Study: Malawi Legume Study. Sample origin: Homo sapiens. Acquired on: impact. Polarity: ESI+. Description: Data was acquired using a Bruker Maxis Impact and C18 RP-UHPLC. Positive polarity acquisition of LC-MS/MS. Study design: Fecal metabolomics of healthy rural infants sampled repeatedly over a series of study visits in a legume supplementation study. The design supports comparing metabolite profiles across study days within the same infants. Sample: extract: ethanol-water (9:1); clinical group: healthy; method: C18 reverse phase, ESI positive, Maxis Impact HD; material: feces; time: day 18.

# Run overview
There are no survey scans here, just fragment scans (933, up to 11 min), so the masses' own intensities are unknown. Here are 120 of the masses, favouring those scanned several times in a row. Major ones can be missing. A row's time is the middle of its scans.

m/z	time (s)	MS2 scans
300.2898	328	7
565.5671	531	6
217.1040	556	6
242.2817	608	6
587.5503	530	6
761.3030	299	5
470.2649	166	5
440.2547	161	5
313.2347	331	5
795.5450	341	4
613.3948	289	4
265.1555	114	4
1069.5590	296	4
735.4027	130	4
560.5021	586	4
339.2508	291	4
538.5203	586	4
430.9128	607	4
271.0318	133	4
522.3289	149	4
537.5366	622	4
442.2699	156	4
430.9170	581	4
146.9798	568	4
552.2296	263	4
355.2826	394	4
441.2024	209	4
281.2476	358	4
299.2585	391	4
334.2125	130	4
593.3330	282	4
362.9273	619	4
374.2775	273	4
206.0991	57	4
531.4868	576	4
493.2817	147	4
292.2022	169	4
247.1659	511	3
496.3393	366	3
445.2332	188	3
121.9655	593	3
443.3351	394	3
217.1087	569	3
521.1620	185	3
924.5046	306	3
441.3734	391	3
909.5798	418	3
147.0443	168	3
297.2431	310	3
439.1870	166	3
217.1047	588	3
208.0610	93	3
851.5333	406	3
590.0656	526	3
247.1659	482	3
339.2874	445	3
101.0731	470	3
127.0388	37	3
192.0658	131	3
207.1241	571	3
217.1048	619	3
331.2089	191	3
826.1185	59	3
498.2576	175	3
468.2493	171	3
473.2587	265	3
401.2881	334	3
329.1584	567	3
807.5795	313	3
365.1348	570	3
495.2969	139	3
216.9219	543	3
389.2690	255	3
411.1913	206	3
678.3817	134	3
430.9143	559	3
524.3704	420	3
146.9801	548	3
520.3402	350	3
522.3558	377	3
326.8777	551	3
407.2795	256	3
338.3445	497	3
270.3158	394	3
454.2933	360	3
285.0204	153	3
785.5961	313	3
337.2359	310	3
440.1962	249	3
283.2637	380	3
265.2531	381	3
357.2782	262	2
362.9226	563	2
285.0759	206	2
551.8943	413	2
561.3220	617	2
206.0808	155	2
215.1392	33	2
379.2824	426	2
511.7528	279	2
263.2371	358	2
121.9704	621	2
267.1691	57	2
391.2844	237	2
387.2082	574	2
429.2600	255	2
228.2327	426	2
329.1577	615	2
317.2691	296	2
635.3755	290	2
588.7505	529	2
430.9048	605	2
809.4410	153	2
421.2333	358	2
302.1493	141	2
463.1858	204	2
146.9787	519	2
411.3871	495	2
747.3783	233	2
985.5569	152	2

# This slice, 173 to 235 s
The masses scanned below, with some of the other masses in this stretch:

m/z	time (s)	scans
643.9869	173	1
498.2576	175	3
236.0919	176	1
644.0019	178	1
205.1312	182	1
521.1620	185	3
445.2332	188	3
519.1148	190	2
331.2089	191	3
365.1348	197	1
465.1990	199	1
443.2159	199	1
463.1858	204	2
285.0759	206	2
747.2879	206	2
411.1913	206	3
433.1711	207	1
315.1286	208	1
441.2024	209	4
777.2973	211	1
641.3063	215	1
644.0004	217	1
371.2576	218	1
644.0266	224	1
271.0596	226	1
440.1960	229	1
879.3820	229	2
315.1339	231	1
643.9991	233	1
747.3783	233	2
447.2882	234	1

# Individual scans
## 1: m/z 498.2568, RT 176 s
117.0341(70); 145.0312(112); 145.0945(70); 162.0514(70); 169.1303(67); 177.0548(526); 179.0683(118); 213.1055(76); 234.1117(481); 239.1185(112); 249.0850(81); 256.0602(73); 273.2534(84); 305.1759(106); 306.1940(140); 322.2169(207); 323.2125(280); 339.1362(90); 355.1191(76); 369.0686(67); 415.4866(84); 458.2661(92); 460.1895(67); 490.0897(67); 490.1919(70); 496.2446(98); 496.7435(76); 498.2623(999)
[M+H]+ of C27H35N3O6; a weak lead is Di-feruloyl-spermidine, COc1cc(C=CC(=O)NCCCCNCCCNC(=O)C=Cc2ccc(O)c(OC)c2)ccc1O or something close to it. Estimated probability 0.56.
Assigned peaks:
498.2623 C27H36N3O6+ (precursor)
355.1191 C20H19O6+ (C7H17N3 lost)
323.2125 C21H27N2O+ (C6H9NO5 lost)
322.2169 C22H28NO+ (C5H8N2O5 lost)
305.1759 C18H25O4+ (C9H11N3O2 lost)
256.0602 C14H10NO4+
239.1185 C15H15N2O+
234.1117 C13H16NO3+
177.0548 C10H9O3+
162.0514 C4H8N3O4+
117.0341 C8H5O+
Chance of each structure for C27H35N3O6 [M+H]+:
Di-feruloyl-spermidine, COc1cc(C=CC(=O)NCCCCNCCCNC(=O)C=Cc2ccc(O)c(OC)c2)ccc1O 0.34
not listed 0.66

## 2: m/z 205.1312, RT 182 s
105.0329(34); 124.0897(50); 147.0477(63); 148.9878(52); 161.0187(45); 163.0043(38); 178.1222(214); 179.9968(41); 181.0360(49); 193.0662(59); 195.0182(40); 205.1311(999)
Composition C10H18N2NaO+; not identified further. A better scan would help confirm this.

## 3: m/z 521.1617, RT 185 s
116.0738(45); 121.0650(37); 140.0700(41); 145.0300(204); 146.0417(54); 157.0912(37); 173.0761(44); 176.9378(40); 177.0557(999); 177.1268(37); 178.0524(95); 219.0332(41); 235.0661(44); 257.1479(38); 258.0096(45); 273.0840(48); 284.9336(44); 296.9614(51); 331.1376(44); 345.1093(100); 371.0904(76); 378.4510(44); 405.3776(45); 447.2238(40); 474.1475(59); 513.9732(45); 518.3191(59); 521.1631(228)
Ion formula probably C25H29O12+. A better scan would help confirm this. Estimated probability 0.82.
Assigned peaks:
521.1631 C25H29O12+ (precursor)
371.0904 C23H15O5+
331.1376 C15H23O8+ (C10H6O4 lost)
177.0557 C10H9O3+

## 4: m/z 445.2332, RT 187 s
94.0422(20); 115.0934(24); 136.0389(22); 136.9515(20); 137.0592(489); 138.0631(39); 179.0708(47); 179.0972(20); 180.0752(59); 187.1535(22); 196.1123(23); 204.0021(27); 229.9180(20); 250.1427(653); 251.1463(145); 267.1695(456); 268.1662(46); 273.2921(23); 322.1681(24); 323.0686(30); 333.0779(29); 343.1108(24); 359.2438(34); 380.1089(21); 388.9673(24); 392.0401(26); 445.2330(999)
Tentatively JBIR-94, COc1cc(CCC(=O)NCCCCNC(=O)CCc2ccc(O)c(OC)c2)ccc1O (C24H32N2O6, [M+H]+). Estimated probability 0.58. Likely class: Phenols.
Assigned peaks:
445.2330 C24H33N2O6+ (precursor)
267.1695 C14H23N2O3+ (C10H10O3 lost)
250.1427 C14H20NO3+ (C10H13NO3 lost)
179.0708 C10H11O3+
137.0592 C8H9O2+
Chance of each structure for C24H32N2O6 [M+H]+:
JBIR-94, COc1cc(CCC(=O)NCCCCNC(=O)CCc2ccc(O)c(OC)c2)ccc1O 0.58
COc1ccc(CCC(=O)NCCCCNC(=O)CCc2ccc(OC)c(O)c2)cc1O (in silico) 0.03
not listed 0.39

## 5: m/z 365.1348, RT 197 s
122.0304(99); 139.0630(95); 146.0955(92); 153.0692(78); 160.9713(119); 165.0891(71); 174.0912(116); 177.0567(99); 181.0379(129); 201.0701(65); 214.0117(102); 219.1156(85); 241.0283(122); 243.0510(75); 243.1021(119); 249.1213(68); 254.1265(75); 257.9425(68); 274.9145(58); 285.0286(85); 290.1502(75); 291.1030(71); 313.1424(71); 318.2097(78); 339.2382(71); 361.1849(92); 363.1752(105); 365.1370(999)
Composition C20H22NaO5+; not identified further. Another ion of the same compound would help confirm this.

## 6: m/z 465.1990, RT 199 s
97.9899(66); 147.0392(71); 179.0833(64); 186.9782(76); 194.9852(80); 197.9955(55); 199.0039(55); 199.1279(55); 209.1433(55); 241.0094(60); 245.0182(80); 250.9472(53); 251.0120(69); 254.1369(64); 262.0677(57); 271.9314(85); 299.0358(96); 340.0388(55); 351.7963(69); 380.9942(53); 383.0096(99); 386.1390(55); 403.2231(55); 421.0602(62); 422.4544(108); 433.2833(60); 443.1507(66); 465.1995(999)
Composition C24H30N2NaO6+; not identified further. Another ion of the same compound would help confirm this.

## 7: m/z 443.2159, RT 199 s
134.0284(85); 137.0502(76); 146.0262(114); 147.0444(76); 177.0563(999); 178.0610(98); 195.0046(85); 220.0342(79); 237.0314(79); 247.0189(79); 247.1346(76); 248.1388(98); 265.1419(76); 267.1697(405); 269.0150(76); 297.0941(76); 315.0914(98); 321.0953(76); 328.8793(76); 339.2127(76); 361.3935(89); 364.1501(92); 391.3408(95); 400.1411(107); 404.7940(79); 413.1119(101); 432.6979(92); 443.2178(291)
Composition C24H31N2O6+; not identified further. A better scan would help confirm this. Estimated probability 0.93.
Assigned peaks:
443.2178 C24H31N2O6+ (precursor)
267.1697 C14H23N2O3+ (C10H8O3 lost)
265.1419 C15H21O4+ (C9H10N2O2 lost)
247.1346 C15H19O3+ (C9H12N2O3 lost)
147.0444 C9H7O2+

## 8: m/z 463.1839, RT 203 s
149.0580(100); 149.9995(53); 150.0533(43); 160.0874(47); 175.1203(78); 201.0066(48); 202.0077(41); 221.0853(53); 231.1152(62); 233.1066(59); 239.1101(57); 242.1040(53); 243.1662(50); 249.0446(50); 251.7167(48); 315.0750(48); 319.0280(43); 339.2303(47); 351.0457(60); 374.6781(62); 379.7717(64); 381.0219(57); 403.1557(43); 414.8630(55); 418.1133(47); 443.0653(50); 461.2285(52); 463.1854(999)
Ion formula probably C24H28N2NaO6+. A better scan would help confirm this.

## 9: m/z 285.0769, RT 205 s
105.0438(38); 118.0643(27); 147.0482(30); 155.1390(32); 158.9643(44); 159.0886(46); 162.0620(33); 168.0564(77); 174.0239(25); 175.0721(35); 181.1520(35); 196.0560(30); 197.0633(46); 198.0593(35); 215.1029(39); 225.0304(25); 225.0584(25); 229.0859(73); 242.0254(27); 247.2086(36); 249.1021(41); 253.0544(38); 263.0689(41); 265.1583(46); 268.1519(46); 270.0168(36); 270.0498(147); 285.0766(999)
Composition C16H13O5+; not identified further.

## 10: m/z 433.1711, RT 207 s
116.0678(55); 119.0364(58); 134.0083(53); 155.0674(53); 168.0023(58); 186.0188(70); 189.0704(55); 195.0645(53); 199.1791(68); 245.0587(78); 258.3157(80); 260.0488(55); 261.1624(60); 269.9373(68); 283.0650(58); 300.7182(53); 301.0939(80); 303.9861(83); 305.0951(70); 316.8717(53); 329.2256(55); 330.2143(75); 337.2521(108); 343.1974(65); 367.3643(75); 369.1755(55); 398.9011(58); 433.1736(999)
Composition C23H26N2NaO5+; not identified further. Another ion of the same compound would help confirm this.

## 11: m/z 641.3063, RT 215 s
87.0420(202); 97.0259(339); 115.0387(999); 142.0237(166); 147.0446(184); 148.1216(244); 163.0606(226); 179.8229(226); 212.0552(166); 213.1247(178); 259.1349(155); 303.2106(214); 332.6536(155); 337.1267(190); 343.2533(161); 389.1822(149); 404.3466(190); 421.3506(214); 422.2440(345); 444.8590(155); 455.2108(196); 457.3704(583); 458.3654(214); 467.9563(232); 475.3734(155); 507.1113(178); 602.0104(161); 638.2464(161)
Small ions: 115.0387 C5H7O3+. No formula scored well. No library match.

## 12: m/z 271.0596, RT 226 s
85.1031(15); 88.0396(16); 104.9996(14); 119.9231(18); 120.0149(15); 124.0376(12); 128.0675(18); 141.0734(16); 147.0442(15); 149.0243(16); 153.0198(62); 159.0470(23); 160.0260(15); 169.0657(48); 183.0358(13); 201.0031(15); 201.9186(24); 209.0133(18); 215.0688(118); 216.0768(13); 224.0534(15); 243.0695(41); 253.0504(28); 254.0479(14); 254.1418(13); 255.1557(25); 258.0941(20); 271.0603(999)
Composition C15H11O5+; not identified further.

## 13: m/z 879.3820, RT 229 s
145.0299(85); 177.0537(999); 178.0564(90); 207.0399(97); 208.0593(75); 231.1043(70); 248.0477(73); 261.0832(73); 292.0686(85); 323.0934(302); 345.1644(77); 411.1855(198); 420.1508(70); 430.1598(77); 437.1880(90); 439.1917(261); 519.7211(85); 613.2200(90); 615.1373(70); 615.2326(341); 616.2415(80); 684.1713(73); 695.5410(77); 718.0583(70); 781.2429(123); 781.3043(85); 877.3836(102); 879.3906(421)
Ion formula probably C48H55N4O12+. A better scan would help confirm this. Estimated probability 0.72.
Assigned peaks:
781.3043 C42H45N4O11+ (C6H10O lost)
615.1373 C30H23N4O11+
207.0399 C9H7N2O4+
177.0537 C10H9O3+

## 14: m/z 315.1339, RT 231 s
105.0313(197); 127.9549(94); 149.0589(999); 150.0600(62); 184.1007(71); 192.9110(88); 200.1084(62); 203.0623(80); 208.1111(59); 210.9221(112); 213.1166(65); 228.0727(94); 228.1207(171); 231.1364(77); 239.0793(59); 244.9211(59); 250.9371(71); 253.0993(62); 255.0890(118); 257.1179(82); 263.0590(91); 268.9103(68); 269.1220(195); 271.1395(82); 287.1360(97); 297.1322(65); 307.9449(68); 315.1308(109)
Ion formula probably C17H19N2O4+. Estimated probability 0.55.
Assigned peaks:
315.1308 C17H19N2O4+ (precursor)
257.1179 C16H17O3+ (CH2N2O lost)
253.0993 C15H13N2O2+ (C2H6O2 lost)
231.1364 C15H19O2+ (C2N2O2 lost)
208.1111 C15H14N+ (C2H5NO4 lost)
200.1084 C13H14NO+ (C4H5NO3 lost)
149.0589 C9H9O2+ (C8H10N2O2 lost)

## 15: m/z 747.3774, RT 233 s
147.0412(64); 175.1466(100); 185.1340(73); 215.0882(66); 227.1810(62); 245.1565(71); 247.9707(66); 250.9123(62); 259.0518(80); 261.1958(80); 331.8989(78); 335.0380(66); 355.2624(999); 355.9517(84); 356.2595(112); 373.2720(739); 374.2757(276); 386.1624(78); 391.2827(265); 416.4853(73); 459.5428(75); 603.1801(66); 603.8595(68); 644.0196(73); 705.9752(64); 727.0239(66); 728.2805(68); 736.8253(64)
Ion formula probably C36H59O16+. Estimated probability 0.88. Likely class: Steroids and steroid derivatives. A better scan would help confirm this.
Assigned peaks:
391.2827 C24H39O4+
373.2720 C24H37O3+
355.2624 C24H35O2+
335.0380 C15H11O9+
227.1810 C17H23+
185.1340 C14H17+

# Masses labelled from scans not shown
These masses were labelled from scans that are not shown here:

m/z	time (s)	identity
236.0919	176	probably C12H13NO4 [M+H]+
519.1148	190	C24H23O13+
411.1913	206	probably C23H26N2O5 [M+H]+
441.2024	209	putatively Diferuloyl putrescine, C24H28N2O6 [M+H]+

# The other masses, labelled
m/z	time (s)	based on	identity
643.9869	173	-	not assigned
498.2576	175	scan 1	tentatively Di-feruloyl-spermidine or an isomer, C27H35N3O6 [M+H]+
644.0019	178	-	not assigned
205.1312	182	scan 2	probably C10H18N2NaO+
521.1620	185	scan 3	tentatively C25H29O12+
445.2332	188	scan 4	tentatively JBIR-94, C24H32N2O6 [M+H]+
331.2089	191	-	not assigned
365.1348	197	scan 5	probably C20H22NaO5+
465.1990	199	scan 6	probably C24H30N2NaO6+
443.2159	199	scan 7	probably C24H31N2O6+
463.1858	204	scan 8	tentatively C24H28N2NaO6+
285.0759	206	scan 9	probably C16H13O5+
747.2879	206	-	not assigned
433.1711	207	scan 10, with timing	probably [M+Na]+ of the molecule that gives 411.1913 (C23H26N2O5)
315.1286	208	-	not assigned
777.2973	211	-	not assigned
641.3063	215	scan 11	not assigned
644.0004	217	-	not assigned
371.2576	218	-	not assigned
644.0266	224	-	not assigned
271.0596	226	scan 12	probably C15H11O5+
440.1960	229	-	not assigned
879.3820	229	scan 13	tentatively C48H55N4O12+
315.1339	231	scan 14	tentatively C17H19N2O4+
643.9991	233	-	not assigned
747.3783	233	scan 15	tentatively C36H59O16+
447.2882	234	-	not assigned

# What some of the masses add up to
- At 206 s, 2 masses probably come from one molecule, C23H26N2O5: 411.1913 [M+H]+ and 433.1711 [M+Na]+.